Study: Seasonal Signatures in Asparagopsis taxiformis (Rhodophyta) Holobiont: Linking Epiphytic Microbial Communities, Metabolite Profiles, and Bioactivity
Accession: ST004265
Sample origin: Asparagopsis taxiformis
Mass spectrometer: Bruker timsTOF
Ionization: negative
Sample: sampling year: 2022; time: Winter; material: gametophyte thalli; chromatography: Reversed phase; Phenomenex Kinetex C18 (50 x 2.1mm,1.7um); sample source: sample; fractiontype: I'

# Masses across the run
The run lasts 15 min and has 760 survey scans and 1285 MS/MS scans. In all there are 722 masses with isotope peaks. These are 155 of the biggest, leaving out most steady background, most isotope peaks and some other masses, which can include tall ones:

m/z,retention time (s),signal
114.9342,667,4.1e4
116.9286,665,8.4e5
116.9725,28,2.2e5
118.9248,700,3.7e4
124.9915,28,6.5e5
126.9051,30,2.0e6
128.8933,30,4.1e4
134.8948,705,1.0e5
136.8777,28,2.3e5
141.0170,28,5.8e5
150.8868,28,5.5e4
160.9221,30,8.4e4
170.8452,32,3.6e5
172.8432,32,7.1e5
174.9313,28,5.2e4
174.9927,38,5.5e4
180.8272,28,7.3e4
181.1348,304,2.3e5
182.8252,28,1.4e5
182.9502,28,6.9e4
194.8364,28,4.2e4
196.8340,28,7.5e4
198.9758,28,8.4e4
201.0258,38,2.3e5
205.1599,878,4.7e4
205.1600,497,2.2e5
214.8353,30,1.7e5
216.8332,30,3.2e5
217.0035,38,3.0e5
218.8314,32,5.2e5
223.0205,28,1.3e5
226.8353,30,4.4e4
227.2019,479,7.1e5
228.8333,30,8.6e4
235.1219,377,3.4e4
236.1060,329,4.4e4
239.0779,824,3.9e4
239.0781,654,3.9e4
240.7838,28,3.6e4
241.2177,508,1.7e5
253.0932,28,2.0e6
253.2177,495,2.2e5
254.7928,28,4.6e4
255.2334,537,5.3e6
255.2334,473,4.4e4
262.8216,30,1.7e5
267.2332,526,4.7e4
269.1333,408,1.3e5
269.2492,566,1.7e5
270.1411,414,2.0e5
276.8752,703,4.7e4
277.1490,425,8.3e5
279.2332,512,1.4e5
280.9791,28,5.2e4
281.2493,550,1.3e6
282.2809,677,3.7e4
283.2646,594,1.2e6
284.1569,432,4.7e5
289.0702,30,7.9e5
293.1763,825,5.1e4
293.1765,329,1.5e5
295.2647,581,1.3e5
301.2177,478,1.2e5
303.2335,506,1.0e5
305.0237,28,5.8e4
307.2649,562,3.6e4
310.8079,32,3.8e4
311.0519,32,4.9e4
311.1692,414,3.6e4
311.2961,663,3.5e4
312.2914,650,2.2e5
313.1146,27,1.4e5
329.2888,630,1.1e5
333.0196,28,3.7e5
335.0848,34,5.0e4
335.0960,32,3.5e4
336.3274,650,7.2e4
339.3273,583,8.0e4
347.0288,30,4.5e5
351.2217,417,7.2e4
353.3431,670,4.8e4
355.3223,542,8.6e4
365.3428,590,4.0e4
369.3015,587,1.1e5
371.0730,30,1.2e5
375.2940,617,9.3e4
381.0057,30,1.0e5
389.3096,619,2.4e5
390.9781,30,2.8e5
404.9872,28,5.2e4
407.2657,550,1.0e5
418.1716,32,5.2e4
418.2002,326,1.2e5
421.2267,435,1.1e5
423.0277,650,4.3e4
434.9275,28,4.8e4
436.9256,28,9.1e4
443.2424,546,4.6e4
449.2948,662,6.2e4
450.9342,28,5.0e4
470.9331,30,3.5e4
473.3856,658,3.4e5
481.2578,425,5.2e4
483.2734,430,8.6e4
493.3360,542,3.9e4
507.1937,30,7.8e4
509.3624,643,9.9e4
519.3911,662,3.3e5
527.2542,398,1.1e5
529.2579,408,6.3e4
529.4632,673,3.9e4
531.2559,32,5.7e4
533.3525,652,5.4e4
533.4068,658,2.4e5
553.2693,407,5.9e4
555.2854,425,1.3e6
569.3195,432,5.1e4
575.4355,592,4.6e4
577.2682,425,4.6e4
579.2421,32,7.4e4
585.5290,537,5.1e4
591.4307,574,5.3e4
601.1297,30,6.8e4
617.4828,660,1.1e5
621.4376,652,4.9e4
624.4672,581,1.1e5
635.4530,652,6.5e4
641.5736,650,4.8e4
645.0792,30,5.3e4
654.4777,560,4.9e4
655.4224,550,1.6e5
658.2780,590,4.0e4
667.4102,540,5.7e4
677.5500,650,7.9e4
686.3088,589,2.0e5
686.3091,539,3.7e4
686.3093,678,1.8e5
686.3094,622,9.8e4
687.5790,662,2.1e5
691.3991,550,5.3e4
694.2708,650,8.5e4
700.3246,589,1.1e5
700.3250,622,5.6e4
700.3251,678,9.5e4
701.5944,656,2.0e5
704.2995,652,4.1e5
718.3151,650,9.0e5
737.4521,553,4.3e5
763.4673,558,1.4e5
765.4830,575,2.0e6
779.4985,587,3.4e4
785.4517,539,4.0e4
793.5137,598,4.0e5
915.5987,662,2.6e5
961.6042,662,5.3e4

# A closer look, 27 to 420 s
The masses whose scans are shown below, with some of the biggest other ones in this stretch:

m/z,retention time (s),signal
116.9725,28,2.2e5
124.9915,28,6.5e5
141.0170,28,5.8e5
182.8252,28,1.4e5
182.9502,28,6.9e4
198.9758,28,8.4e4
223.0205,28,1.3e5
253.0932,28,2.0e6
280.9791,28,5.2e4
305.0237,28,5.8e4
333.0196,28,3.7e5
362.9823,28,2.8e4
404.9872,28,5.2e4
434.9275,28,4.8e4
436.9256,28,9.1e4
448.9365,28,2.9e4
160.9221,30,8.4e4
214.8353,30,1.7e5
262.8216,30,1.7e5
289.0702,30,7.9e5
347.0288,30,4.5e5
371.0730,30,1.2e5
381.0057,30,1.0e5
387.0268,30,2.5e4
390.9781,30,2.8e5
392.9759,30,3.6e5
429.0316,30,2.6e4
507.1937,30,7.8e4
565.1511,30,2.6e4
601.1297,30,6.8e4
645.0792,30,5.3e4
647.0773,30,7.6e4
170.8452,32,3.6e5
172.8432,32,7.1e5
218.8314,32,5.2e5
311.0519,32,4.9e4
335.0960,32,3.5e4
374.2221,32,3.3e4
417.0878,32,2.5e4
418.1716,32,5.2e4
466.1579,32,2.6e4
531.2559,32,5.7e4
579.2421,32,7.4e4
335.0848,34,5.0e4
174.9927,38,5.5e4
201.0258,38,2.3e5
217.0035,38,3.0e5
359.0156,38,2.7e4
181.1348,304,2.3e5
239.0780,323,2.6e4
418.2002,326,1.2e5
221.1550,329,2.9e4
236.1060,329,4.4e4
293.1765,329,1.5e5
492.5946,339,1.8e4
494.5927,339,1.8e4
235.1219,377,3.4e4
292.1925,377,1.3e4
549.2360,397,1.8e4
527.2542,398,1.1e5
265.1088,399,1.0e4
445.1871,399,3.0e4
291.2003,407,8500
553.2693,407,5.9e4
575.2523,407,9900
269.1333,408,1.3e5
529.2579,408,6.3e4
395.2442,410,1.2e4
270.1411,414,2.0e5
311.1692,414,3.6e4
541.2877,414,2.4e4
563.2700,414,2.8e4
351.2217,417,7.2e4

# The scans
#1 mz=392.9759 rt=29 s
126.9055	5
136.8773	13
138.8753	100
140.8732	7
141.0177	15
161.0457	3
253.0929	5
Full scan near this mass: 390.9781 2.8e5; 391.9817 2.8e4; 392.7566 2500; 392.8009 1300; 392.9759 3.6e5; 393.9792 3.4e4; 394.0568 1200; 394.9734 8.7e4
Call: Reads as inorganic or metal-containing ion. Confidence 0.80.

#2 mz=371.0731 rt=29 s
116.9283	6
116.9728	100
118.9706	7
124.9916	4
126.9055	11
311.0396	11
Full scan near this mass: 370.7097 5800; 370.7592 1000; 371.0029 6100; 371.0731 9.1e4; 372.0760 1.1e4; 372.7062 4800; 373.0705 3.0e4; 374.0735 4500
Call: Reads as inorganic or metal-containing ion. Confidence 0.80.

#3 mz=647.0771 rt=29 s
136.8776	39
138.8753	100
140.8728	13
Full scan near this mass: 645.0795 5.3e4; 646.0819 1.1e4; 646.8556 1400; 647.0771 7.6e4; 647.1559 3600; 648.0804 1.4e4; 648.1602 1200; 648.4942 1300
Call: Reads as inorganic or metal-containing ion. Confidence 0.80.

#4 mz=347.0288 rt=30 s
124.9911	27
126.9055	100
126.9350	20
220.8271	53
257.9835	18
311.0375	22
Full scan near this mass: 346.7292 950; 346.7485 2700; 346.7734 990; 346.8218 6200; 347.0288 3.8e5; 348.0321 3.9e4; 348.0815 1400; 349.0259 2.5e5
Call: Reads as inorganic or metal-containing ion. Confidence 0.80.

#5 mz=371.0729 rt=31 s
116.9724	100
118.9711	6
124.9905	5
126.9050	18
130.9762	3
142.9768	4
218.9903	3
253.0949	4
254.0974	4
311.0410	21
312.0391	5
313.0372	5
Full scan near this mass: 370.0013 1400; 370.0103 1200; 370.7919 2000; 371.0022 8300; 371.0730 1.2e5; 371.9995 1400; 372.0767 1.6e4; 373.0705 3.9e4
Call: Reads as inorganic or metal-containing ion. Confidence 0.80.

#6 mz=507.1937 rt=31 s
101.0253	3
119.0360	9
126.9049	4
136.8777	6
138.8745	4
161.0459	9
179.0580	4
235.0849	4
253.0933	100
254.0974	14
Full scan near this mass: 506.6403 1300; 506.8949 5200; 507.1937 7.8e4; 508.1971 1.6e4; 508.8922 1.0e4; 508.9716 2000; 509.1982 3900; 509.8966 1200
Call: Composition C18H35O16-; not identified further. Another ion of the same compound would help confirm this. Confidence 0.90.
Annotated peaks: m/z 119.0360 C4H7O4-; m/z 161.0459 C6H9O5-; m/z 253.0933 C9H17O8-

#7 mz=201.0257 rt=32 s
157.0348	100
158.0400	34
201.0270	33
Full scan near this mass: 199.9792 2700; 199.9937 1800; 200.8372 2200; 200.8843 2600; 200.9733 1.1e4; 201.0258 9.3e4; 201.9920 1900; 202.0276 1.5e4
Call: Best ion formula, uncertain: C5H5N4O5-. This scan alone may not settle the call.

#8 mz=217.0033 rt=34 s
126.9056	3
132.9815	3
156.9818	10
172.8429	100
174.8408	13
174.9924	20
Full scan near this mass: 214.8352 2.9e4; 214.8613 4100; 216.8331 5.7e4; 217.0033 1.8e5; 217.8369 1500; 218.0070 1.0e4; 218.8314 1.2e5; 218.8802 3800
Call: Reads as inorganic or metal-containing ion. Confidence 0.80.

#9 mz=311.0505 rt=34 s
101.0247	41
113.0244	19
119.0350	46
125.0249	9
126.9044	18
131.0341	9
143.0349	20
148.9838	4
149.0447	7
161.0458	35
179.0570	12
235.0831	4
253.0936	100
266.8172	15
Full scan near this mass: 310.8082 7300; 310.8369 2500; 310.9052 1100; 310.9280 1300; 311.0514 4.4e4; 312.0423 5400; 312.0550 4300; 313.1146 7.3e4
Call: No annotation.

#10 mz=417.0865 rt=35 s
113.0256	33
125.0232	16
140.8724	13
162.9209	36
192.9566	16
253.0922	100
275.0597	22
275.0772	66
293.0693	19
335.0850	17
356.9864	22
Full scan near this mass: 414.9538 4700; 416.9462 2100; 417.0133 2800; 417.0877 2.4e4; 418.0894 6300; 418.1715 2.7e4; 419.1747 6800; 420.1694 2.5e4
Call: Reads as inorganic or metal-containing ion. This scan alone may not settle the call. Confidence 0.78.

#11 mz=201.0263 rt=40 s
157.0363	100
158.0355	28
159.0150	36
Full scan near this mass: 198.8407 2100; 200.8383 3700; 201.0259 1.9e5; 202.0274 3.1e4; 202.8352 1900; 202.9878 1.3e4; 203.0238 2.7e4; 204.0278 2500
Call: Best ion formula, uncertain: C5H5N4O5-. This scan alone may not settle the call. Confidence 0.78.
Annotated peaks: m/z 157.0363 C4H5N4O3- loss of CO2

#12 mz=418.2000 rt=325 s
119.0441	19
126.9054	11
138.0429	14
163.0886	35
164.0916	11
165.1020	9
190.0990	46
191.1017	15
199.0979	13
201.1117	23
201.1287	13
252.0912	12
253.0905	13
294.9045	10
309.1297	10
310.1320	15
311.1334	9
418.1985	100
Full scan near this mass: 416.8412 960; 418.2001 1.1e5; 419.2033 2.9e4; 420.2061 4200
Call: Best ion formula, uncertain: C22H24N7O2-. This scan alone may not settle the call. Confidence 0.83.
Ranked candidates for C22H25N7O2 [M-H]-: 0.24 Cn1cc(-c2[nH]c3cc(NC(=O)C(N)C4CCCCC4)cc4c3c2C=NNC4=O)cn1; 0.03 Cc1n[nH]c(C)c1Cc1c(C(=O)N2CCC(c3ccnc4ccnn34)CC2)noc1C; 0.73 not listed
Annotated peaks: m/z 163.0886 C9H11N2O-; m/z 165.1020 C7H11N5-•; m/z 190.0990 C10H12N3O-; m/z 201.1287 C14H17O-; m/z 252.0912 C15H12N2O2-•; m/z 310.1320 C16H16N5O2-; m/z 418.1985 C22H24N7O2- precursor

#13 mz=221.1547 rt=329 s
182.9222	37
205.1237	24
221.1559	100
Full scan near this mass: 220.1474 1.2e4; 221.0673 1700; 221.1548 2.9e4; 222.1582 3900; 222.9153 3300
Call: Composition C14H21O2-; not identified further. This scan alone may not settle the call.

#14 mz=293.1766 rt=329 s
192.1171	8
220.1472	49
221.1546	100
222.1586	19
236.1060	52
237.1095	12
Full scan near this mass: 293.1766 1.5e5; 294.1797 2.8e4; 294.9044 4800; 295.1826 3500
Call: [M-H]- of C17H26O4; a weak lead is CC(C)(C)C1=CC(O)(CCC(=O)O)C=C(C(C)(C)C)C1=O or something close to it. Confidence 0.51.
Ranked candidates for C17H26O4 [M-H]-: 0.44 CC(C)(C)C1=CC(O)(CCC(=O)O)C=C(C(C)(C)C)C1=O; 0.10 2-(3,5-ditert-butyl-4-hydroxyphenoxy)propanoic acid, CC(Oc1cc(C(C)(C)C)c(O)c(C(C)(C)C)c1)C(=O)O; 0.46 not listed
Annotated peaks: m/z 220.1472 C14H20O2-•; m/z 221.1546 C14H21O2- loss of C3H4O2; m/z 236.1060 C13H16O4-•

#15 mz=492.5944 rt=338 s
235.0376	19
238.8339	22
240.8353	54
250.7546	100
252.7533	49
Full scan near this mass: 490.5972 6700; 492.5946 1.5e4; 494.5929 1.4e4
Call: Reads as inorganic or metal-containing ion. Confidence 0.80.

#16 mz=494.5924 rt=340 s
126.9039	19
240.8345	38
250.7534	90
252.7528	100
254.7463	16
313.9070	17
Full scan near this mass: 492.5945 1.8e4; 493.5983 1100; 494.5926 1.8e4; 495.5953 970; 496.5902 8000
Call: Reads as inorganic or metal-containing ion. Confidence 0.80.

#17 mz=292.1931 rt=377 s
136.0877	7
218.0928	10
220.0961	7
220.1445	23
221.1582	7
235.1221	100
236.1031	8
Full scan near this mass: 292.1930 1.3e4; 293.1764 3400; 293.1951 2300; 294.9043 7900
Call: Tentative formulas, best first: C17H26NO3-, score 0.28.

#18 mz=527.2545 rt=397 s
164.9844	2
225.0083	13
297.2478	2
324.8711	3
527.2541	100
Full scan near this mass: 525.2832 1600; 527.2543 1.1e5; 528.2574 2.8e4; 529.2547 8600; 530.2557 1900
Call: Probably SQMG 14:0, C23H44O11S, as [M-H]-. Confidence 0.89.
Annotated peaks: m/z 225.0083 C6H9O7S-; m/z 527.2541 C23H43O11S- precursor

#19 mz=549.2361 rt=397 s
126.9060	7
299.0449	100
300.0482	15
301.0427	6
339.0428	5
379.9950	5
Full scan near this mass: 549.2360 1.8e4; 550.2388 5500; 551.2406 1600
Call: Comes out with scan 18, and together they fit one molecule, C23H44O11S, as [M-H]- there and [M+Na-2H]- here. Probably SQMG 14:0, C23H44O11S, as [M+Na-2H]-. Another ion of the same compound would help confirm this. Confidence 0.83.
Annotated peaks: m/z 299.0449 C9H15O9S-

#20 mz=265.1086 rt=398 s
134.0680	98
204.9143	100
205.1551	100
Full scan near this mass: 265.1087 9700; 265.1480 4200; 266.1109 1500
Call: Composition C14H17O5-; not identified further. Much of the strong signal is not assigned to this ion.

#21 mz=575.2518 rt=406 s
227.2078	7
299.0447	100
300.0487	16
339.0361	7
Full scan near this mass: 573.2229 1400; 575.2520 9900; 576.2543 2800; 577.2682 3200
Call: Probably SQMG 16:1, C25H46O11S, as [M+Na-2H]-. Another ion of the same compound would help confirm this. Confidence 0.77.
Annotated peaks: m/z 299.0447 C9H15O9S-; m/z 339.0361 C9H16NaO10S-

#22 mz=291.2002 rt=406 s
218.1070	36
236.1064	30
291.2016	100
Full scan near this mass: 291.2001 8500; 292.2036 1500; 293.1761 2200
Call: Best ion formula, uncertain: C15H31O3S-. Another ion of the same compound would help confirm this.

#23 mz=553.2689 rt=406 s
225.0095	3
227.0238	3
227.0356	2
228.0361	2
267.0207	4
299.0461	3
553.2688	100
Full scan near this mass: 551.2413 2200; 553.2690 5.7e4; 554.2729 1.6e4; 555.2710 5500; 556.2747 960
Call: Appears at about the same time as scan 21, and the two masses fit one molecule, C25H46O11S, as [M+Na-2H]- there and [M-H]- here. That would make the ion C25H45O11S-.

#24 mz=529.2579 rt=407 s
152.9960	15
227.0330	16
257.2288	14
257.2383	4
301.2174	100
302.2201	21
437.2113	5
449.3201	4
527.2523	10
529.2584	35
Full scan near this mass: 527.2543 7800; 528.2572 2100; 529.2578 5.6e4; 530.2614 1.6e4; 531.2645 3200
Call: Level 3: LPG 20:5 | C26H43O9P | [M-H]-. Double-bond position and branching are not determined.
Annotated peaks: m/z 152.9960 C3H6O5P-; m/z 227.0330 C6H12O7P-; m/z 301.2174 C20H29O2-; m/z 437.2113 C23H34O6P- loss of C3H8O3

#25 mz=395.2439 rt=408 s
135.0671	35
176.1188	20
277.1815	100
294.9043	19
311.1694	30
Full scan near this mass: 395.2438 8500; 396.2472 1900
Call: Likely CC(C)(C)c1cc(CCC(=O)OCC(CO)(CO)CO)cc(C(C)(C)C)c1O (C22H36O6, [M-H]-). Confidence 0.71.
Ranked candidates for C22H36O6 [M-H]-: 0.71 CC(C)(C)c1cc(CCC(=O)OCC(CO)(CO)CO)cc(C(C)(C)C)c1O; 0.04 CC(C)(C)C(c1ccccc1)C(O)(C(=O)OCC(CO)(CO)CO)C(C)(C)C; 0.25 not listed
Annotated peaks: m/z 135.0671 C5H11O4- (*OCC(CO)(CO)CO); m/z 277.1815 C17H25O3- (*OC(=O)CCc1cc(C(C)(C)C)c(O)c(C(C)(C)C)c1)

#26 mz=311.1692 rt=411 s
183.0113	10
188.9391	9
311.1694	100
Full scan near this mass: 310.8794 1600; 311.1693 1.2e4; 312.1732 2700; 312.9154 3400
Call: C17H27O3S-; most likely C17H28O3S as [M-H]-. No structure assigned. Confidence 0.85. Class: Benzene and substituted derivatives.
Ranked candidates for C17H28O3S [M-H]-: 0.14 4-undecan-3-ylbenzenesulfonic acid, CCCCCCCCC(CC)c1ccc(S(=O)(=O)O)cc1; 0.11 4-undecylbenzenesulfonic acid, CCCCCCCCCCCc1ccc(S(=O)(=O)O)cc1; 0.06 C11-LAS, CCCCCCC(CCCC)c1ccc(S(=O)(=O)O)cc1; 0.04 4-undecan-6-ylbenzenesulfonic acid, CCCCCC(CCCCC)c1ccc(S(=O)(=O)O)cc1; 0.03 4-undecan-4-ylbenzenesulfonic acid, CCCCCCCC(CCC)c1ccc(S(=O)(=O)O)cc1 (in silico); 0.62 not listed
Annotated peaks: m/z 183.0113 C8H7O3S-; m/z 311.1694 C17H27O3S- precursor

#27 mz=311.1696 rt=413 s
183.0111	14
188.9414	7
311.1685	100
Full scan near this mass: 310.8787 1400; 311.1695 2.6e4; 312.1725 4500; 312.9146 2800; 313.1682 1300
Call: Composition C17H27O3S-; not identified further. This scan alone may not settle the call.

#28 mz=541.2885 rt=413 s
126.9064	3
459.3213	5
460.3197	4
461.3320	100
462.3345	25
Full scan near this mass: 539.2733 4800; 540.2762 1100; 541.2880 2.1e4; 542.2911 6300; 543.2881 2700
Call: Neutral losses: SO3 to 461.3320. Tentative formulas, best first: C26H45N4O4S2-, score 0.76. The first would be C26H46N4O4S2 as [M-H]-. If C26H45N4O4S2-: fragment formulas: 461.3320 C26H45N4OS-, 460.3197 C26H42N3O4-.

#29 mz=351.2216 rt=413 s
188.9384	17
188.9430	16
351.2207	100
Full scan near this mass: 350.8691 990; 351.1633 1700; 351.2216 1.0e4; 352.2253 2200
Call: Best ion formula, uncertain: C17H35O5S-. This scan alone may not settle the call.

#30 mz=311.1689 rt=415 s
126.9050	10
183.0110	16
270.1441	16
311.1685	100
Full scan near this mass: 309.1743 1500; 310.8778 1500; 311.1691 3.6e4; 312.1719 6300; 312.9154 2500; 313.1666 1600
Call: Composition C17H27O3S-; not identified further. This scan alone may not settle the call.

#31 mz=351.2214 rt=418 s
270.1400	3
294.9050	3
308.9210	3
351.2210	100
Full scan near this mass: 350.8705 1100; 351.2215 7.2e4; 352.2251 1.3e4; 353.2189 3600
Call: Composition C17H35O5S-; not identified further. This scan alone may not settle the call.

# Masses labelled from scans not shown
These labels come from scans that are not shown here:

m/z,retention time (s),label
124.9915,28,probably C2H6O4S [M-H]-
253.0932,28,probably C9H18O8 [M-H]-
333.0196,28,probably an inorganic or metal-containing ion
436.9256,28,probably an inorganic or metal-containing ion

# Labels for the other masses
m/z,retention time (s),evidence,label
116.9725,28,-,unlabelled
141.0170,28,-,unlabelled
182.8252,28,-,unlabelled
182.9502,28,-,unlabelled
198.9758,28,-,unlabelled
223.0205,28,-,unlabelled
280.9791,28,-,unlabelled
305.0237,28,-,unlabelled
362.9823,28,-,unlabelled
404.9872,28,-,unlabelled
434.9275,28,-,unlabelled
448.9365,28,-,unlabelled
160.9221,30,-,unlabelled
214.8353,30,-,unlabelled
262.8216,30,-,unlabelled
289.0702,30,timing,probably [M+Cl]- of the molecule that gives 253.0932 (C9H18O8)
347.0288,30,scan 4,probably an inorganic or metal-containing ion
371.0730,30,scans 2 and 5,probably an inorganic or metal-containing ion
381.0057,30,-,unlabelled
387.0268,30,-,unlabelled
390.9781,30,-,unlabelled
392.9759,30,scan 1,probably an inorganic or metal-containing ion
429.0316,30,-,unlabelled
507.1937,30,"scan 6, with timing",probably [2M-H]- of the molecule that gives 253.0932 (C9H18O8)
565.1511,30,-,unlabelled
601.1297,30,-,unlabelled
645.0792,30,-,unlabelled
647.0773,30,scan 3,probably an inorganic or metal-containing ion
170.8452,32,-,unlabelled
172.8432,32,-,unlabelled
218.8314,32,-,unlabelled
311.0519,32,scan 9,unlabelled
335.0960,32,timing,probably [M-H+CH3COONa]- of the molecule that gives 253.0932 (C9H18O8)
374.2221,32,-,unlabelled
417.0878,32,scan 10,probably an inorganic or metal-containing ion
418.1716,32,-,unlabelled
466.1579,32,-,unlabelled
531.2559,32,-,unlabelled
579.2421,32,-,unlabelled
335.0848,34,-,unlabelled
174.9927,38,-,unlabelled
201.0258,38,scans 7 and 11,tentatively C5H5N4O5-
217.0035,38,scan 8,probably an inorganic or metal-containing ion
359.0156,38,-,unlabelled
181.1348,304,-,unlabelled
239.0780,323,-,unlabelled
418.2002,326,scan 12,tentatively C22H24N7O2-
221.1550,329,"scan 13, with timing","C14H21O2-, probably an in-source fragment of the molecule that gives 293.1765 (tentatively CC(C)(C)C1=CC(O)(CCC(=O)O)C=C(C(C)(C)C)C1=O or an isomer), usually a lab contaminant"
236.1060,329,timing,"probably an in-source fragment of the molecule that gives 293.1765 (tentatively CC(C)(C)C1=CC(O)(CCC(=O)O)C=C(C(C)(C)C)C1=O or an isomer), usually a lab contaminant"
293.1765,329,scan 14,"tentatively CC(C)(C)C1=CC(O)(CCC(=O)O)C=C(C(C)(C)C)C1=O or an isomer, C17H26O4 [M-H]-, usually a lab contaminant"
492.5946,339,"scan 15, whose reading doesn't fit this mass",unlabelled
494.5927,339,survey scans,probably an isotope peak of 492.5946
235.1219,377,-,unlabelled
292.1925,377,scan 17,unlabelled
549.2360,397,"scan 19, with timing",probably [M+Na-2H]- of the molecule that gives 527.2542 (likely SQMG 14:0)
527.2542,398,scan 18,"likely SQMG 14:0, C23H44O11S [M-H]-"
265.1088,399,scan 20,probably C14H17O5- (the spectrum may be mixed)
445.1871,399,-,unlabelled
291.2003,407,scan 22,tentatively C15H31O3S-
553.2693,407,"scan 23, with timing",probably [M-H]- of the molecule that gives 575.2523 (likely SQMG 16:1)
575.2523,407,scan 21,"likely SQMG 16:1, C25H46O11S [M+Na-2H]-"
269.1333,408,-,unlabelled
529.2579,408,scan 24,"LPG 20:5, C26H43O9P [M-H]-"
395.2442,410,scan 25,"likely CC(C)(C)c1cc(CCC(=O)OCC(CO)(CO)CO)cc(C(C)(C)C)c1O, C22H36O6 [M-H]-, usually a lab contaminant"
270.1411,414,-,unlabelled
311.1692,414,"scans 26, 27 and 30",probably C17H28O3S [M-H]-
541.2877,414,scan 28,unlabelled
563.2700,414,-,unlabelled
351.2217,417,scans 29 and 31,tentatively C17H35O5S-

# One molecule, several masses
- At 28 s, 4 masses probably come from one molecule, C9H18O8: 253.0932 [M-H]-, 289.0702 [M+Cl]-, 335.0960 [M-H+CH3COONa]- and 507.1937 [2M-H]-.
- At 329 s, 3 masses probably come from one molecule, tentatively CC(C)(C)C1=CC(O)(CCC(=O)O)C=C(C(C)(C)C)C1=O or an isomer (C17H26O4), usually a lab contaminant: 293.1765 [M-H]-, 221.1550 fragment and 236.1060 fragment.
- At 398 s, 2 masses probably come from one molecule, likely SQMG 14:0 (C23H44O11S): 527.2542 [M-H]- and 549.2360 [M+Na-2H]-.
- At 407 s, 2 masses probably come from one molecule, likely SQMG 16:1 (C25H46O11S): 575.2523 [M+Na-2H]- and 553.2693 [M-H]-.